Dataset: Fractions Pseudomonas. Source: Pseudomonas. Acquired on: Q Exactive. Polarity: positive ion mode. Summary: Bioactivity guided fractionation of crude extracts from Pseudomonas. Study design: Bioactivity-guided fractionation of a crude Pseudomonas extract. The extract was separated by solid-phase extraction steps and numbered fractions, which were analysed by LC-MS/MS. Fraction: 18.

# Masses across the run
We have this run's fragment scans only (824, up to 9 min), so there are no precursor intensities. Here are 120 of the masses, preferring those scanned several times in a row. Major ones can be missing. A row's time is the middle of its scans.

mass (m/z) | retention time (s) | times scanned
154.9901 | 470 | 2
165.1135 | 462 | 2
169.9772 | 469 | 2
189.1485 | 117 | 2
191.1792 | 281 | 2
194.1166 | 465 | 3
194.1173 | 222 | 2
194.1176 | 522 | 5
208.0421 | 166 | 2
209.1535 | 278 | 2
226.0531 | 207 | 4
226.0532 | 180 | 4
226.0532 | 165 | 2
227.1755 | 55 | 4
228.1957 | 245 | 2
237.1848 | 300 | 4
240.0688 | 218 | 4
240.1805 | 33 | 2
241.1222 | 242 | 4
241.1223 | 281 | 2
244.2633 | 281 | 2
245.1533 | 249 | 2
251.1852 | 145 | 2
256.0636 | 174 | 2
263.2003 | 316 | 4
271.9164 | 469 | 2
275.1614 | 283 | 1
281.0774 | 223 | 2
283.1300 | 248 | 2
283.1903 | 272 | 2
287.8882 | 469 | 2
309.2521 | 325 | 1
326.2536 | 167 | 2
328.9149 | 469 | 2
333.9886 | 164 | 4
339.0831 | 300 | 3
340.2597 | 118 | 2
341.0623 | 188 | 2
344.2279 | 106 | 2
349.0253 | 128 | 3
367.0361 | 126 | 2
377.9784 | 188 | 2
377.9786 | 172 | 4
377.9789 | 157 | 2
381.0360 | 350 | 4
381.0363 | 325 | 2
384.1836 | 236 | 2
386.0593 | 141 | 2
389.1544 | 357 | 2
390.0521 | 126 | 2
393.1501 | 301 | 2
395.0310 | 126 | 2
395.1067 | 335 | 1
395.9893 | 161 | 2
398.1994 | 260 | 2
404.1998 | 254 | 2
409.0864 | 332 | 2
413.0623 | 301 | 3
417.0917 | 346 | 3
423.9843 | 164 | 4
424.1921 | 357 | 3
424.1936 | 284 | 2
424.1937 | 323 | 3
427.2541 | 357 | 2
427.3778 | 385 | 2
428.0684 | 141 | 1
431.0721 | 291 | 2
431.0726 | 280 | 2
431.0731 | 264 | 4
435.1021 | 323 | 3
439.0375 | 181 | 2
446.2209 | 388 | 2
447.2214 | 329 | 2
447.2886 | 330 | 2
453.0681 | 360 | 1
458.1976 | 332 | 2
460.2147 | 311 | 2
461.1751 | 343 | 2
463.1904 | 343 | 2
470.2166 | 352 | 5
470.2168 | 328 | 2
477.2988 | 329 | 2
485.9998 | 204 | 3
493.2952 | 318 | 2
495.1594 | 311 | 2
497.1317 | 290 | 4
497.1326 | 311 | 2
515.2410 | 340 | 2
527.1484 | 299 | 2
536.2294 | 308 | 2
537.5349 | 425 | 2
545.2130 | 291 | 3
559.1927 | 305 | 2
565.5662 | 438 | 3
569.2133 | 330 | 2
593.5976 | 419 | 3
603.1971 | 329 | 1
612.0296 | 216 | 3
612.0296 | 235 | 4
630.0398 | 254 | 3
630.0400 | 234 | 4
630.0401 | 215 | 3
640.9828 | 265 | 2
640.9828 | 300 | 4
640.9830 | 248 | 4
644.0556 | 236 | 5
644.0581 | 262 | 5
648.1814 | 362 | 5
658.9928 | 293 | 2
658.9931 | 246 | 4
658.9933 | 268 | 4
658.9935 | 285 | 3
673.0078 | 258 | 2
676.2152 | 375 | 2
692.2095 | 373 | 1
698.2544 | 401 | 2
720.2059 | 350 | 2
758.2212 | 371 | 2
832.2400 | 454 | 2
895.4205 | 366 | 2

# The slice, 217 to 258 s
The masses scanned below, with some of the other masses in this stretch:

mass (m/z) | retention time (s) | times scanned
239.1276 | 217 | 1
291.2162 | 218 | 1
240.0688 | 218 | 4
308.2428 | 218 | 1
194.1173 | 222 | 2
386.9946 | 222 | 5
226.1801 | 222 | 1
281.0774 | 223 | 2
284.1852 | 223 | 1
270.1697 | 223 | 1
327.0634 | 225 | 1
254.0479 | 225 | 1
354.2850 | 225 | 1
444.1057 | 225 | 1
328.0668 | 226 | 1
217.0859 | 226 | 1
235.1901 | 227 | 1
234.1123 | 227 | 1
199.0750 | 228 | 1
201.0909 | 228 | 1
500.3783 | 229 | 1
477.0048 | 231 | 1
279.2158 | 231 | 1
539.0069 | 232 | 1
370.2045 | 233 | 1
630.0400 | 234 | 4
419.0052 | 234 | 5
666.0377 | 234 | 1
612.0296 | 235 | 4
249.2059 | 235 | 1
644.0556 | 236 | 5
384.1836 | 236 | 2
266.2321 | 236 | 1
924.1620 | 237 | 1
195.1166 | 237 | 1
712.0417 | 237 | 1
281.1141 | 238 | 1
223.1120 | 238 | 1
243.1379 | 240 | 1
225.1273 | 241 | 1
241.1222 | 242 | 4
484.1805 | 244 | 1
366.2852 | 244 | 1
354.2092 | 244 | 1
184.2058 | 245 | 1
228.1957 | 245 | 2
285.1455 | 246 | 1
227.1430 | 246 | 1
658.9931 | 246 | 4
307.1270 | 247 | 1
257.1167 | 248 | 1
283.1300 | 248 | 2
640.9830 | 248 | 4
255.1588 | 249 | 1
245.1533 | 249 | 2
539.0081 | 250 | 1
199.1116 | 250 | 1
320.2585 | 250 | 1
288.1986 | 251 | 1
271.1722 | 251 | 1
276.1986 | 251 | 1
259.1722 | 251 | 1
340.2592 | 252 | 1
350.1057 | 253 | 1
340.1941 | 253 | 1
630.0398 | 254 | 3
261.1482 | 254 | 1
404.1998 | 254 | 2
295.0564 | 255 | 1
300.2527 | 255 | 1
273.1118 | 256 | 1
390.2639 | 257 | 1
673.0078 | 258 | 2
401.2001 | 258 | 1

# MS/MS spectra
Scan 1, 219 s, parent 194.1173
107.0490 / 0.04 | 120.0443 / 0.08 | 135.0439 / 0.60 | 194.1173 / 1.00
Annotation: Ion C11H16NO2+, likely [M+H]+ of C11H15NO2; structure open. (p = 0.93).
Peak formulas, by exact mass: 107.0490 C7H7O+ (C4H9NO lost) | 120.0443 C7H6NO+ (C4H10O lost) | 135.0439 C8H7O2+ (C3H9N lost) | 194.1173 precursor
Chance of each structure for C11H15NO2 [M+H]+: CNC(C)Cc1cccc(C(=O)O)c1 (in silico): 7% | 1,3-Benzodioxolylbutanamine, CCC(N)Cc1ccc2c(c1)OCO2: 7% | other: 86%

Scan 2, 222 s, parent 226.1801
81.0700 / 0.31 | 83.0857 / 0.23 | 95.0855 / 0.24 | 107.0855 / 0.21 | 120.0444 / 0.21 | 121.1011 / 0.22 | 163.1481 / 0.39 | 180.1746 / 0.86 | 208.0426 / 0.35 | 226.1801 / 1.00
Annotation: Composition C13H24NO2+; not identified further. (p = 1.00).
Peak formulas, by exact mass: 81.0700 C6H9+ | 83.0857 C6H11+ | 95.0855 C7H11+ | 107.0855 C8H11+ | 121.1011 C9H13+ | 163.1481 C12H19+ (CH5NO2 lost) | 180.1746 C12H22N+ (CH2O2 lost) | 226.1801 precursor
Chance of each structure: 13-amino-13-oxotridecanoic acid, NC(=O)CCCCCCCCCCCC(=O)O as [M+H-H2O]+ (in silico): 9% | azacyclotetradecane-2,14-dione, O=C1CCCCCCCCCCCC(=O)N1 as [M+H]+: 3% | 12-(methylamino)-12-oxododecanoic acid, CNC(=O)CCCCCCCCCCC(=O)O as [M+H-H2O]+: 3% | other: 85%

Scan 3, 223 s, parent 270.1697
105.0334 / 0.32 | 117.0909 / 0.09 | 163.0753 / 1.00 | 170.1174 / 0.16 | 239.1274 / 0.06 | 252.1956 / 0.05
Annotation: Ion C14H24NO4+, likely [M+NH4]+ of C14H20O4; structure open. Some main peaks are unassigned, so the spectrum may be mixed.

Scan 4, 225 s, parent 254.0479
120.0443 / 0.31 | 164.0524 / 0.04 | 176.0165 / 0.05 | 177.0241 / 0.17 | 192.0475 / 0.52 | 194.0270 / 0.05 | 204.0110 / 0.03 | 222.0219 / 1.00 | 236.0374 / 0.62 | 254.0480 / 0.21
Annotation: Ion C11H12NO4S+, likely [M+H]+ of C11H11NO4S; structure open. (p = 0.95).
Peak formulas, by exact mass: 120.0443 C7H6NO+ | 164.0524 C9H10NS+ (C2H2O4 lost) | 176.0165 C9H6NOS+ (C2H6O3 lost) | 177.0241 C9H7NOS+• | 192.0475 C10H10NOS+ (CH2O3 lost) | 194.0270 C9H8NO2S+ (C2H4O2 lost) | 222.0219 C10H8NO3S+ (CH4O lost) | 236.0374 C11H10NO3S+ (H2O lost) | 254.0480 precursor

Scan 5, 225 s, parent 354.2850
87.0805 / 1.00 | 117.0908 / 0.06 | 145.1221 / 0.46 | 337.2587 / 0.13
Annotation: Ion C17H40NO6+, likely [M+NH4]+ of C17H36O6; structure open. (p = 0.98). Class: Organooxygen compounds.
Peak formulas, by exact mass: 87.0805 C5H11O+ | 117.0908 C6H13O2+ | 145.1221 C8H17O2+ | 337.2587 C17H37O6+ (NH3 lost)
Chance of each structure for C17H36O6 [M+NH4]+: CCOCC(C)OCC(C)OCC(C)OCC(C)OCC(C)O: 49% | CCOC(C)COC(C)COC(C)COC(C)COC(C)CO: 7% | other: 44%

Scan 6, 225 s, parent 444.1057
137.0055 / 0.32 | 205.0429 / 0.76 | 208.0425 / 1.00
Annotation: Ion C21H22N3O4S2+, likely [M+H]+ of C21H21N3O4S2; structure open. (p = 0.96).
Peak formulas, by exact mass: 137.0055 C7H5OS+ | 205.0429 C10H9N2OS+ | 208.0425 C10H10NO2S+

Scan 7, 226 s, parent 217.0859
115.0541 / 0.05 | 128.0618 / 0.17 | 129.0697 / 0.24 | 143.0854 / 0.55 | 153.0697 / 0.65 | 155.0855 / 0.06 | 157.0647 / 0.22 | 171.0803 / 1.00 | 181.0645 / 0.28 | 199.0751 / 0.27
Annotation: Composition C13H13O3+; not identified further. (p = 1.00).
Peak formulas, by exact mass: 115.0541 C9H7+ | 128.0618 C10H8+• | 129.0697 C10H9+ (C3H4O3 lost) | 143.0854 C11H11+ (C2H2O3 lost) | 153.0697 C12H9+ (CH2O2 + H2O lost) | 155.0855 C12H11+ (CH2O3 lost) | 157.0647 C11H9O+ (C2H4O2 lost) | 171.0803 C12H11O+ (CH2O2 lost) | 181.0645 C13H9O+ (2 H2O lost) | 199.0751 C13H11O2+ (H2O lost)

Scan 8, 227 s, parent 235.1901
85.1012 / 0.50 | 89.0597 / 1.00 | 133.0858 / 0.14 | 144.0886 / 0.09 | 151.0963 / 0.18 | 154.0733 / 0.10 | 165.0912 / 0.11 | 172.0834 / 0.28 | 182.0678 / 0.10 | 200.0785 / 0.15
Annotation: Tentative composition C12H27O4+. The call may need more than this one scan. (p = 0.84).
Peak formulas, by exact mass: 85.1012 C6H13+ | 89.0597 C4H9O2+ | 133.0858 C6H13O3+ | 151.0963 C6H15O4+ (C6H12 lost)
Chance of each structure for C12H26O4 [M+H]+: 2-[2-(2-hexoxyethoxy)ethoxy]ethanol, CCCCCCOCCOCCOCCO: 39% | 2-[2-[2-(4-methylpentoxy)ethoxy]ethoxy]ethanol, CC(C)CCCOCCOCCOCCO: 8% | other: 53%

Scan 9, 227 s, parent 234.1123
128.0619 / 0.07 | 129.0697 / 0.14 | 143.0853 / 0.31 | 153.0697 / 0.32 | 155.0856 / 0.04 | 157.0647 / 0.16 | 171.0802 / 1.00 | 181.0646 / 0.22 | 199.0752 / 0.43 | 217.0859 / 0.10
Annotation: Composition C13H16NO3+; not identified further. (p = 0.99).
Peak formulas, by exact mass: 129.0697 C10H9+ | 143.0853 C11H11+ (C2H5NO3 lost) | 153.0697 C12H9+ | 155.0856 C12H11+ (CH5NO3 lost) | 157.0647 C11H9O+ (C2H7NO2 lost) | 171.0802 C12H11O+ (CH5NO2 lost) | 181.0646 C13H9O+ (2 H2O + NH3 lost) | 199.0752 C13H11O2+ (H2O + NH3 lost) | 217.0859 C13H13O3+ (NH3 lost)

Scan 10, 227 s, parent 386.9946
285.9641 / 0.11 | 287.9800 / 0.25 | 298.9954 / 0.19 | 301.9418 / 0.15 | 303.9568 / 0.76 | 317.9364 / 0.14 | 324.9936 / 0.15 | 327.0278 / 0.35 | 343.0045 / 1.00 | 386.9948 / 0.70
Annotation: Best formula C13H10N2O8S2 as [M+H]+; not identified further.
Peak formulas, by exact mass: 287.9800 C9H6NO8S+ (C4H5NS lost) | 298.9954 C10H7N2O7S+ (C3H4OS lost) | 303.9568 C9H6NO7S2+ (C4H5NO lost) | 324.9936 C12H9N2O5S2+ (CH2O3 lost) | 327.0278 C12H11N2O7S+ (COS lost) | 343.0045 C12H11N2O6S2+ (CO2 lost) | 386.9948 precursor

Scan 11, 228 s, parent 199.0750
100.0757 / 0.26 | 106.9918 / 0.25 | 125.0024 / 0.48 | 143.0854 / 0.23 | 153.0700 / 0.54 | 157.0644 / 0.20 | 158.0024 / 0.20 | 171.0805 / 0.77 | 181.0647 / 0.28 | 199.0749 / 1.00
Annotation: Composition C13H11O2+; not identified further. (p = 1.00).
Peak formulas, by exact mass: 143.0854 C11H11+ (C2O2 lost) | 153.0700 C12H9+ (CH2O2 lost) | 157.0644 C11H9O+ (C2H2O lost) | 171.0805 C12H11O+ (CO lost) | 181.0647 C13H9O+ (H2O lost) | 199.0749 precursor

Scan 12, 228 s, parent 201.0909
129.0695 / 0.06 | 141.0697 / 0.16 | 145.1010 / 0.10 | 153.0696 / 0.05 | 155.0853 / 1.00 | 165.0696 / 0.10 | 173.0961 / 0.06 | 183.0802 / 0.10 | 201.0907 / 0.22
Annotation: Composition C13H13O2+; not identified further. (p = 1.00).
Peak formulas, by exact mass: 129.0695 C10H9+ (C3H4O2 lost) | 141.0697 C11H9+ (C2H4O2 lost) | 145.1010 C11H13+ (C2O2 lost) | 153.0696 C12H9+ (CH4O2 lost) | 155.0853 C12H11+ (CH2O2 lost) | 165.0696 C13H9+ (2 H2O lost) | 173.0961 C12H13O+ (CO lost) | 183.0802 C13H11O+ (H2O lost) | 201.0907 precursor

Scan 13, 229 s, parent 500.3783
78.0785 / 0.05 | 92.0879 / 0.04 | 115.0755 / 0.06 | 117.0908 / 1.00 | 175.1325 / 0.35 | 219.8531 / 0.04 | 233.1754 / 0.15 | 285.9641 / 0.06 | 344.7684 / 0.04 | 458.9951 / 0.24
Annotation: Likely PPG (8), CC(O)COC(C)COC(C)COC(C)COC(C)COC(C)COC(C)COC(C)CO (C24H50O9, [M+NH4]+). (p = 0.77). Class: Organooxygen compounds.
Peak formulas, by exact mass: 115.0755 C6H11O2+ | 117.0908 C6H13O2+ | 175.1325 C9H19O3+ | 233.1754 C12H25O4+
Chance of each structure for C24H50O9 [M+NH4]+: PPG (8), CC(O)COC(C)COC(C)COC(C)COC(C)COC(C)COC(C)COC(C)CO: 77% | other: 23%

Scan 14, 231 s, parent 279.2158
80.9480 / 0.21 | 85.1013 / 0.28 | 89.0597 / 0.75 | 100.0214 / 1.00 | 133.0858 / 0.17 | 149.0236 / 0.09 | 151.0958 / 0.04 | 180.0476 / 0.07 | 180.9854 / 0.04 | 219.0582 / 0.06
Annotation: Tentative composition C14H31O5+. (p = 0.63).
Peak formulas, by exact mass: 85.1013 C6H13+ | 89.0597 C4H9O2+ | 133.0858 C6H13O3+

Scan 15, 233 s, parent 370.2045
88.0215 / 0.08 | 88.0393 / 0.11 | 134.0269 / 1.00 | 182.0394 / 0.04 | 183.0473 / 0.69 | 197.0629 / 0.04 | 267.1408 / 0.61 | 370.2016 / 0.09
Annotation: Ion C19H32NO4S+, likely [M+H]+ of C19H31NO4S; structure open. (p = 0.95). Class: Carboxylic acids and derivatives.
Peak formulas, by exact mass: 88.0215 C3H6NS+ | 88.0393 C3H6NO2+ | 134.0269 C4H8NO2S+ | 183.0473 C9H11O2S+ | 197.0629 C10H13O2S+ | 267.1408 C15H23O2S+ | 370.2016 precursor

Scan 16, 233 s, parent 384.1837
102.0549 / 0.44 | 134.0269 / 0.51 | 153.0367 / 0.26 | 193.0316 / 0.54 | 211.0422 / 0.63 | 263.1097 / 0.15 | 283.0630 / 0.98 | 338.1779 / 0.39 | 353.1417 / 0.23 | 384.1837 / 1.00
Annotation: Tentative composition C19H30NO5S+. (p = 0.65).
Peak formulas, by exact mass: 102.0549 C4H8NO2+ | 134.0269 C4H8NO2S+ | 153.0367 C8H9OS+ | 193.0316 C10H9O2S+ | 211.0422 C10H11O3S+ | 263.1097 C15H19O2S+ | 283.0630 C13H15O5S+ | 338.1779 C18H28NO3S+ (CH2O2 lost) | 353.1417 C18H25O5S+ (CH5N lost) | 384.1837 precursor

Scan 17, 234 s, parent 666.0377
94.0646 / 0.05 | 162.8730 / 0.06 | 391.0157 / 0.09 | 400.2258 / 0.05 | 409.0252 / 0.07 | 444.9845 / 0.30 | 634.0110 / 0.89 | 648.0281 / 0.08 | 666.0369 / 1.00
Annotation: Neutral losses: CH4O to 634.0110. Fragments with one fitting formula: 94.0646 C6H8N+. Ranked ion formulas (unconfirmed): C20H21NNaO23+ 0.34.

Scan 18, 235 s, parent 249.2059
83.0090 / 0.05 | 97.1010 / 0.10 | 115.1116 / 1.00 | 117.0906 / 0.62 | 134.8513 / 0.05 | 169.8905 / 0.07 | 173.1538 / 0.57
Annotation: Ion C13H29O4+, likely [M+H]+ of C13H28O4; structure open. (p = 0.98). Class: Organooxygen compounds.
Peak formulas, by exact mass: 97.1010 C7H13+ | 115.1116 C7H15O+ | 117.0906 C6H13O2+ | 173.1538 C10H21O2+ (C3H8O2 lost)

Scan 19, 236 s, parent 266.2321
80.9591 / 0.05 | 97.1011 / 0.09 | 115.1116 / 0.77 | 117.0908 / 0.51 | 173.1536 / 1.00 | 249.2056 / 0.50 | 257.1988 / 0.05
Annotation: Comes out with scan 18, and the two masses fit one molecule, C13H28O4, as [M+H]+ there and [M+NH4]+ here. Likely Tri(propylene glycol) butyl ether, CCCCOCC(C)OCC(C)OCC(C)O (C13H28O4, [M+NH4]+). (p = 0.71). Class: Organooxygen compounds.
Peak formulas, by exact mass: 97.1011 C7H13+ | 115.1116 C7H15O+ | 117.0908 C6H13O2+ | 173.1536 C10H21O2+ | 249.2056 C13H29O4+ (NH3 lost)
Chance of each structure for C13H28O4 [M+NH4]+: Tri(propylene glycol) butyl ether, CCCCOCC(C)OCC(C)OCC(C)O: 71% | 3-[3-(3-butoxypropoxy)propoxy]propan-1-ol, CCCCOCCCOCCCOCCCO: 8% | other: 21%

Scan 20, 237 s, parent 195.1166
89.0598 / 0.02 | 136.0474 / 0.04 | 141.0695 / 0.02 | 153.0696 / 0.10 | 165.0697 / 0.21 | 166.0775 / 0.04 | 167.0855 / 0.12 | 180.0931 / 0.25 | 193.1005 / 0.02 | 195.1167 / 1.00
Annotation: Composition C15H15+; not identified further. (p = 1.00).
Peak formulas, by exact mass: 141.0695 C11H9+ (C4H6 lost) | 153.0696 C12H9+ (C3H6 lost) | 165.0697 C13H9+ (C2H6 lost) | 166.0775 C13H10+• | 167.0855 C13H11+ (C2H4 lost) | 180.0931 C14H12+• | 195.1167 precursor

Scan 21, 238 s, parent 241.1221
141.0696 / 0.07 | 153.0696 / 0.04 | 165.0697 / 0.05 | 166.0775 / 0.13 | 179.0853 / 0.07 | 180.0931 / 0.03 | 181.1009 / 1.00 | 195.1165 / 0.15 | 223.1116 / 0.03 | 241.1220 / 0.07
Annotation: Composition C16H17O2+; not identified further. (p = 1.00).
Peak formulas, by exact mass: 141.0696 C11H9+ | 165.0697 C13H9+ (C3H8O2 lost) | 166.0775 C13H10+• | 179.0853 C14H11+ (C2H6O2 lost) | 181.1009 C14H13+ (C2H4O2 lost) | 195.1165 C15H15+ (CH2O2 lost) | 241.1220 precursor

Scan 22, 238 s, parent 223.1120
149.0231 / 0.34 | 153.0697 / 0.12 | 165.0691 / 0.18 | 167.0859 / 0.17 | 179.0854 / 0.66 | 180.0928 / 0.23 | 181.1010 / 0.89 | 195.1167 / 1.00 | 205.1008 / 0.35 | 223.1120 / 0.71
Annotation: Composition C16H15O+; not identified further. (p = 1.00).
Peak formulas, by exact mass: 153.0697 C12H9+ (C4H6O lost) | 165.0691 C13H9+ (C3H6O lost) | 167.0859 C13H11+ (C3H4O lost) | 179.0854 C14H11+ (C2H4O lost) | 180.0928 C14H12+• | 181.1010 C14H13+ (C2H2O lost) | 195.1167 C15H15+ (CO lost) | 205.1008 C16H13+ (H2O lost) | 223.1120 precursor

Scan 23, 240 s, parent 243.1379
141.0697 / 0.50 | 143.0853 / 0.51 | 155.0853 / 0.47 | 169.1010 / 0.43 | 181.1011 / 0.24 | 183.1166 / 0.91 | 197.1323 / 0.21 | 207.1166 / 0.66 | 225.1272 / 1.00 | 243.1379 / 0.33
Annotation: Composition C16H19O2+; not identified further. (p = 1.00).
Peak formulas, by exact mass: 141.0697 C11H9+ | 143.0853 C11H11+ | 155.0853 C12H11+ (C4H8O2 lost) | 169.1010 C13H13+ (C3H6O2 lost) | 181.1011 C14H13+ (C2H6O2 lost) | 183.1166 C14H15+ (C2H4O2 lost) | 197.1323 C15H17+ (CH2O2 lost) | 207.1166 C16H15+ (2 H2O lost) | 225.1272 C16H17O+ (H2O lost) | 243.1379 precursor
Chance of each structure: 6-[2-[(E)-3-hydroxybut-1-enyl]phenyl]hex-5-enoic acid, CC(O)C=Cc1ccccc1C=CCCCC(=O)O as [M+H-H2O]+: 38% | O=C1CCC2(O1)C1CCC2Cc2ccccc2C1 as [M+H]+: 4% | O=C(O)CCC1(O)C2CCC1Cc1ccccc1C2 as [M+H-H2O]+: 3% | other: 55%

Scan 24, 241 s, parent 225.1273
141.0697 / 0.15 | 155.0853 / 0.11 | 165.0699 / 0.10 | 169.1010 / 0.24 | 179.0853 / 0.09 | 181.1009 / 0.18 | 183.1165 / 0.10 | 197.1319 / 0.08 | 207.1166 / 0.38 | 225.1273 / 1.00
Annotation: Composition C16H17O+; not identified further. (p = 0.99).
Peak formulas, by exact mass: 141.0697 C11H9+ (C5H8O lost) | 155.0853 C12H11+ (C4H6O lost) | 165.0699 C13H9+ (C3H8O lost) | 169.1010 C13H13+ (C3H4O lost) | 179.0853 C14H11+ (C2H6O lost) | 181.1009 C14H13+ (C2H4O lost) | 183.1165 C14H15+ (C2H2O lost) | 197.1319 C15H17+ (CO lost) | 207.1166 C16H15+ (H2O lost) | 225.1273 precursor

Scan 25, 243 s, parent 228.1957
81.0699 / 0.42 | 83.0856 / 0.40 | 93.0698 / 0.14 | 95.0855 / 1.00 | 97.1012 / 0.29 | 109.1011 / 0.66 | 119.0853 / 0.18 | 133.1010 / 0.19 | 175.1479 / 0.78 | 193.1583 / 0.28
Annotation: Composition C13H26NO2+; not identified further. (p = 1.00). Class: Fatty Acyls.
Peak formulas, by exact mass: 81.0699 C6H9+ | 83.0856 C6H11+ | 93.0698 C7H9+ | 95.0855 C7H11+ | 97.1012 C7H13+ | 109.1011 C8H13+ | 119.0853 C9H11+ | 133.1010 C10H13+ | 175.1479 C13H19+ (2 H2O + NH3 lost) | 193.1583 C13H21O+ (H2O + NH3 lost)

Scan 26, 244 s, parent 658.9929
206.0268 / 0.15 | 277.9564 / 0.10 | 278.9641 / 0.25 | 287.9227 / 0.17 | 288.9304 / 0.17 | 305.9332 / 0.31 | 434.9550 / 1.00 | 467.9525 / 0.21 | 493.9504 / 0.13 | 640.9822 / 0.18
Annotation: Likely inorganic or metal-containing ion. (p = 0.80)

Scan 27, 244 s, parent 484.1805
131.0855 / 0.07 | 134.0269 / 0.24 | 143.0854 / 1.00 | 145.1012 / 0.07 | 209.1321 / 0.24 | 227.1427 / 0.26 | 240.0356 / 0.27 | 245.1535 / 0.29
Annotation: Fragments with one fitting formula: 145.1012 C11H13+, 143.0854 C11H11+, 131.0855 C10H11+.

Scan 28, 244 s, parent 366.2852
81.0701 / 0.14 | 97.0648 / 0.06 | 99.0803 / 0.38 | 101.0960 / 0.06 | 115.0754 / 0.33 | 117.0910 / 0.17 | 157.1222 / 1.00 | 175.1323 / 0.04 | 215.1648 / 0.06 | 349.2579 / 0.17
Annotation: Ion C18H40NO6+, likely [M+NH4]+ of C18H36O6; structure open. (p = 0.96).
Peak formulas, by exact mass: 81.0701 C6H9+ | 97.0648 C6H9O+ | 99.0803 C6H11O+ | 101.0960 C6H13O+ | 115.0754 C6H11O2+ | 117.0910 C6H13O2+ | 157.1222 C9H17O2+ | 175.1323 C9H19O3+ | 349.2579 C18H37O6+ (NH3 lost)
Chance of each structure for C18H36O6 [M+NH4]+: C=CCOCC(C)OCC(C)OCC(C)OCC(C)OCC(C)O: 17% | CC1COC(C)COC(C)COC(C)COC(C)COC(C)CO1: 11% | 1,5,9,13,17,21-hexaoxacyclotetracosane, C1COCCCOCCCOCCCOCCCOCCCOC1: 7% | C=CCOC(C)COC(C)COC(C)COC(C)COC(C)CO: 4% | other: 61%

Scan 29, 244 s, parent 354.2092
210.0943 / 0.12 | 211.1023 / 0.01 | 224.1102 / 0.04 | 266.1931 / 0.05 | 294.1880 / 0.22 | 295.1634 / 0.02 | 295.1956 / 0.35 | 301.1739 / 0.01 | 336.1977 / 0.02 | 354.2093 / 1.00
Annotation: Tentative composition C19H32NO3S+. (p = 0.86).
Peak formulas, by exact mass: 210.0943 C11H16NOS+ | 224.1102 C12H18NOS+ | 266.1931 C16H28NS+ (C3H4O3 lost) | 294.1880 C17H28NOS+ (C2H4O2 lost) | 295.1956 C17H29NOS+• | 336.1977 C19H30NO2S+ (H2O lost) | 354.2093 precursor

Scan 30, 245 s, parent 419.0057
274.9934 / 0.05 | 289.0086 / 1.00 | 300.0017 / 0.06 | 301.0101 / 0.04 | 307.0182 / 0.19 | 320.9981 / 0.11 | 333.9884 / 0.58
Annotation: Probably not a sample metabolite as such: iron adduct ion, FeC17H15O9+. (p = 0.53)

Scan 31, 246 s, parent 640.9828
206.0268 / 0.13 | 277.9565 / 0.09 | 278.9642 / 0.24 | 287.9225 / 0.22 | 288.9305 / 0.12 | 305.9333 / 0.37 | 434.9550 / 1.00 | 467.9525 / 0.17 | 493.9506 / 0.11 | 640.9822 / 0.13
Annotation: Likely inorganic or metal-containing ion. (p = 0.80)

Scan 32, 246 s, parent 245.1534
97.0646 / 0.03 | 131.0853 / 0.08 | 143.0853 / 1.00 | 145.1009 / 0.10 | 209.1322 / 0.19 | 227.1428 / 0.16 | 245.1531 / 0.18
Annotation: Composition C16H21O2+; not identified further. (p = 1.00).
Peak formulas, by exact mass: 131.0853 C10H11+ | 143.0853 C11H11+ | 145.1009 C11H13+ | 209.1322 C16H17+ (2 H2O lost) | 227.1428 C16H19O+ (H2O lost) | 245.1531 precursor

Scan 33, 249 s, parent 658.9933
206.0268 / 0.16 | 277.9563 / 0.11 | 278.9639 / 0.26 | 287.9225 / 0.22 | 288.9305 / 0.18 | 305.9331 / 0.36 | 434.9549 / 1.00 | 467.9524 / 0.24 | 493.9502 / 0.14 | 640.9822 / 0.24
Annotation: Likely inorganic or metal-containing ion. (p = 0.80)

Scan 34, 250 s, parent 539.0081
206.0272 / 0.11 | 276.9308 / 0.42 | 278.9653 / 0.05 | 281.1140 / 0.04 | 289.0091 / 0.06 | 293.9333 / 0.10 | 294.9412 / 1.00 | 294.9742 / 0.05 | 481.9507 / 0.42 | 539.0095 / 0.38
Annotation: Likely inorganic or metal-containing ion. (p = 0.80)

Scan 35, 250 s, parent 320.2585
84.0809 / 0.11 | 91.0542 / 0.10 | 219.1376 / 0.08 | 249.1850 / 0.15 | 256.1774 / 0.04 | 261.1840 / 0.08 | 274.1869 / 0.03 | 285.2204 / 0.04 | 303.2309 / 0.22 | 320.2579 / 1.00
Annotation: Ion C20H34NO2+, likely [M+H]+ of C20H33NO2; structure open. (p = 0.83).
Peak formulas, by exact mass: 84.0809 C5H10N+ | 91.0542 C7H7+ | 219.1376 C14H19O2+ | 249.1850 C16H25O2+ (C4H9N lost) | 261.1840 C17H25O2+ (C3H9N lost) | 285.2204 C20H29O+ (H2O + NH3 lost) | 303.2309 C20H31O2+ (NH3 lost) | 320.2579 precursor

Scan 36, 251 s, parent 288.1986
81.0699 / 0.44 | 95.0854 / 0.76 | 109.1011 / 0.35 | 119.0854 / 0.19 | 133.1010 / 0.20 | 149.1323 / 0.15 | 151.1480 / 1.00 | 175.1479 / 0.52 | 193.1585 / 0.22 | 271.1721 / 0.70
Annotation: Tentative composition C15H30NO2S+. (p = 0.63).
Peak formulas, by exact mass: 81.0699 C6H9+ | 95.0854 C7H11+ | 109.1011 C8H13+ | 119.0854 C9H11+ | 133.1010 C10H13+ | 149.1323 C11H17+ | 151.1480 C11H19+ | 175.1479 C13H19+ | 193.1585 C13H21O+ | 271.1721 C15H27O2S+ (NH3 lost)

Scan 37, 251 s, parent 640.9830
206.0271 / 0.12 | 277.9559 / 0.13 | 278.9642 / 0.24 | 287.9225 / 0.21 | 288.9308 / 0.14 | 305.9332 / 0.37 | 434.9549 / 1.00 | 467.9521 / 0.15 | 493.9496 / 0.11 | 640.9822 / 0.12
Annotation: Likely inorganic or metal-containing ion. (p = 0.80)

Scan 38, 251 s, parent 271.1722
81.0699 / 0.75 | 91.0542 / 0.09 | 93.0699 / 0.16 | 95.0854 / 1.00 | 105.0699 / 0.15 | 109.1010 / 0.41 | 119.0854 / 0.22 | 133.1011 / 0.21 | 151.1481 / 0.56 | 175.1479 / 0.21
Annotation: Tentative composition C15H27O2S+. (p = 0.78).
Peak formulas, by exact mass: 81.0699 C6H9+ | 91.0542 C7H7+ | 93.0699 C7H9+ | 95.0854 C7H11+ | 105.0699 C8H9+ | 109.1010 C8H13+ | 119.0854 C9H11+ | 133.1011 C10H13+ | 151.1481 C11H19+ | 175.1479 C13H19+

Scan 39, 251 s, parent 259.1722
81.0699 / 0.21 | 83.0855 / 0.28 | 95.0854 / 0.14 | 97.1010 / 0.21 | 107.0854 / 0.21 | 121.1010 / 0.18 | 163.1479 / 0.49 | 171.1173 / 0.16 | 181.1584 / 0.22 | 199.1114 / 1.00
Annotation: Fragments with one fitting formula: 97.1010 C7H13+, 95.0854 C7H11+, 83.0855 C6H11+, 81.0699 C6H9+.

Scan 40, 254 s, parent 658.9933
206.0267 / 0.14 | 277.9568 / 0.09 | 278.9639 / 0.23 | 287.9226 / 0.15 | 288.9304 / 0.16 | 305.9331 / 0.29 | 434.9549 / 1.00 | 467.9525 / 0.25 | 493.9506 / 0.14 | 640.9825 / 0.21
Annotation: Likely inorganic or metal-containing ion. (p = 0.80)

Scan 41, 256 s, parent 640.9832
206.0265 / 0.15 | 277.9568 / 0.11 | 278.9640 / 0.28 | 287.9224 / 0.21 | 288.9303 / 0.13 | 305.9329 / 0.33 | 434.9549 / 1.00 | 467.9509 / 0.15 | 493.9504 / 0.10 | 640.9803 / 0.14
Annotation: Likely inorganic or metal-containing ion. (p = 0.80)

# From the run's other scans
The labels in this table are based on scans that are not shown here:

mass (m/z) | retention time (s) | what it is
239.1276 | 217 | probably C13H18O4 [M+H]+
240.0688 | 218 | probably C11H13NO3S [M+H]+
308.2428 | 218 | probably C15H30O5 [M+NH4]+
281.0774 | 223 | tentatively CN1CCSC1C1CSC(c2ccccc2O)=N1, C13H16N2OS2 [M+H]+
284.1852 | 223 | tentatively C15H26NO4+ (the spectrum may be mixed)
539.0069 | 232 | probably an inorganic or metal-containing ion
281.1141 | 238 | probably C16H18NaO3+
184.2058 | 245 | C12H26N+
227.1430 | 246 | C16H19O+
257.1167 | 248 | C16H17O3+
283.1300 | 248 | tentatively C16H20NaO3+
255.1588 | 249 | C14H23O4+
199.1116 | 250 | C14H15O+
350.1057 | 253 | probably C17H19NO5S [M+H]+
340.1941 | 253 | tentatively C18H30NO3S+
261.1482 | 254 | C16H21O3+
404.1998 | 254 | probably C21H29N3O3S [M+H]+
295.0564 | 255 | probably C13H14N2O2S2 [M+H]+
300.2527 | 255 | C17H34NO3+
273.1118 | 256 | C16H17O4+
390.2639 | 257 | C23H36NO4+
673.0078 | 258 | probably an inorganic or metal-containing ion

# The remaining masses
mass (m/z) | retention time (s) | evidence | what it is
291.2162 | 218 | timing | probably [M+H]+ of the molecule that gives 308.2428 (C15H30O5)
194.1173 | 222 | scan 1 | probably C11H15NO2 [M+H]+
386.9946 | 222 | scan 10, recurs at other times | probably C13H10N2O8S2 [M+H]+ (perhaps background, or a peak's tail)
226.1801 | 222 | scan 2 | C13H24NO2+
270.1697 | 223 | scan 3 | probably C14H20O4 [M+NH4]+ (the spectrum may be mixed)
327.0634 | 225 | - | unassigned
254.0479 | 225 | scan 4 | probably C11H11NO4S [M+H]+
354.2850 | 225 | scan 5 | probably C17H36O6 [M+NH4]+
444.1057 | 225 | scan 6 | probably C21H21N3O4S2 [M+H]+
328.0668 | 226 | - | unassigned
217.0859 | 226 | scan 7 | C13H13O3+
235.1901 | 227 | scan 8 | tentatively C12H27O4+
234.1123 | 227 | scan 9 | C13H16NO3+
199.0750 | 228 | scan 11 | C13H11O2+
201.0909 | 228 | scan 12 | C13H13O2+
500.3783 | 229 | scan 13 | likely PPG (8), C24H50O9 [M+NH4]+, usually a lab contaminant
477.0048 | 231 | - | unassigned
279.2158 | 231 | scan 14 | tentatively C14H31O5+
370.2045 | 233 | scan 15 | probably C19H31NO4S [M+H]+
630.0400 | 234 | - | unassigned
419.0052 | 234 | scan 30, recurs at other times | probably an iron adduct ion (perhaps background, or a peak's tail)
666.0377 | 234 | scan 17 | unassigned
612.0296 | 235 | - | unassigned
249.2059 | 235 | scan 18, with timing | probably [M+H]+ of the molecule that gives 266.2321 (likely Tri(propylene glycol) butyl ether), usually a lab contaminant
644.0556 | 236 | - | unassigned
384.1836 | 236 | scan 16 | tentatively C19H30NO5S+
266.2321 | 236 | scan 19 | likely Tri(propylene glycol) butyl ether, C13H28O4 [M+NH4]+, usually a lab contaminant
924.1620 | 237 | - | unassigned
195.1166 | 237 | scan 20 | C15H15+
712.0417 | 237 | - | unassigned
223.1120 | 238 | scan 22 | C16H15O+
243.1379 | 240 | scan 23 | C16H19O2+
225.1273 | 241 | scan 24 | C16H17O+
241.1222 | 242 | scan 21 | C16H17O2+
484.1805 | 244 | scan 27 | unassigned
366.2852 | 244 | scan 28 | probably C18H36O6 [M+NH4]+
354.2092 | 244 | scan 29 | tentatively C19H32NO3S+
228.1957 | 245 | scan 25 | C13H26NO2+
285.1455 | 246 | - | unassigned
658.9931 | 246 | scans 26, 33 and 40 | probably an inorganic or metal-containing ion
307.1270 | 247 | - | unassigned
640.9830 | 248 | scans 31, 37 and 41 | probably an inorganic or metal-containing ion
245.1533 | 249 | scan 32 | C16H21O2+
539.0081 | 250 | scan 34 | probably an inorganic or metal-containing ion
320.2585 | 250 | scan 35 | probably C20H33NO2 [M+H]+
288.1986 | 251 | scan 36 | tentatively C15H30NO2S+
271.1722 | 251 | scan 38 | tentatively C15H27O2S+
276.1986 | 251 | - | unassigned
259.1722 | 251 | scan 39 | unassigned
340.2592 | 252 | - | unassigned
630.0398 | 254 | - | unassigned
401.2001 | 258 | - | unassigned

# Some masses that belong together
- At 218 s, 2 masses probably come from one molecule, C15H30O5: 308.2428 [M+NH4]+ and 291.2162 [M+H]+.
- At 236 s, 2 masses probably come from one molecule, likely Tri(propylene glycol) butyl ether (C13H28O4), usually a lab contaminant: 266.2321 [M+NH4]+ and 249.2059 [M+H]+.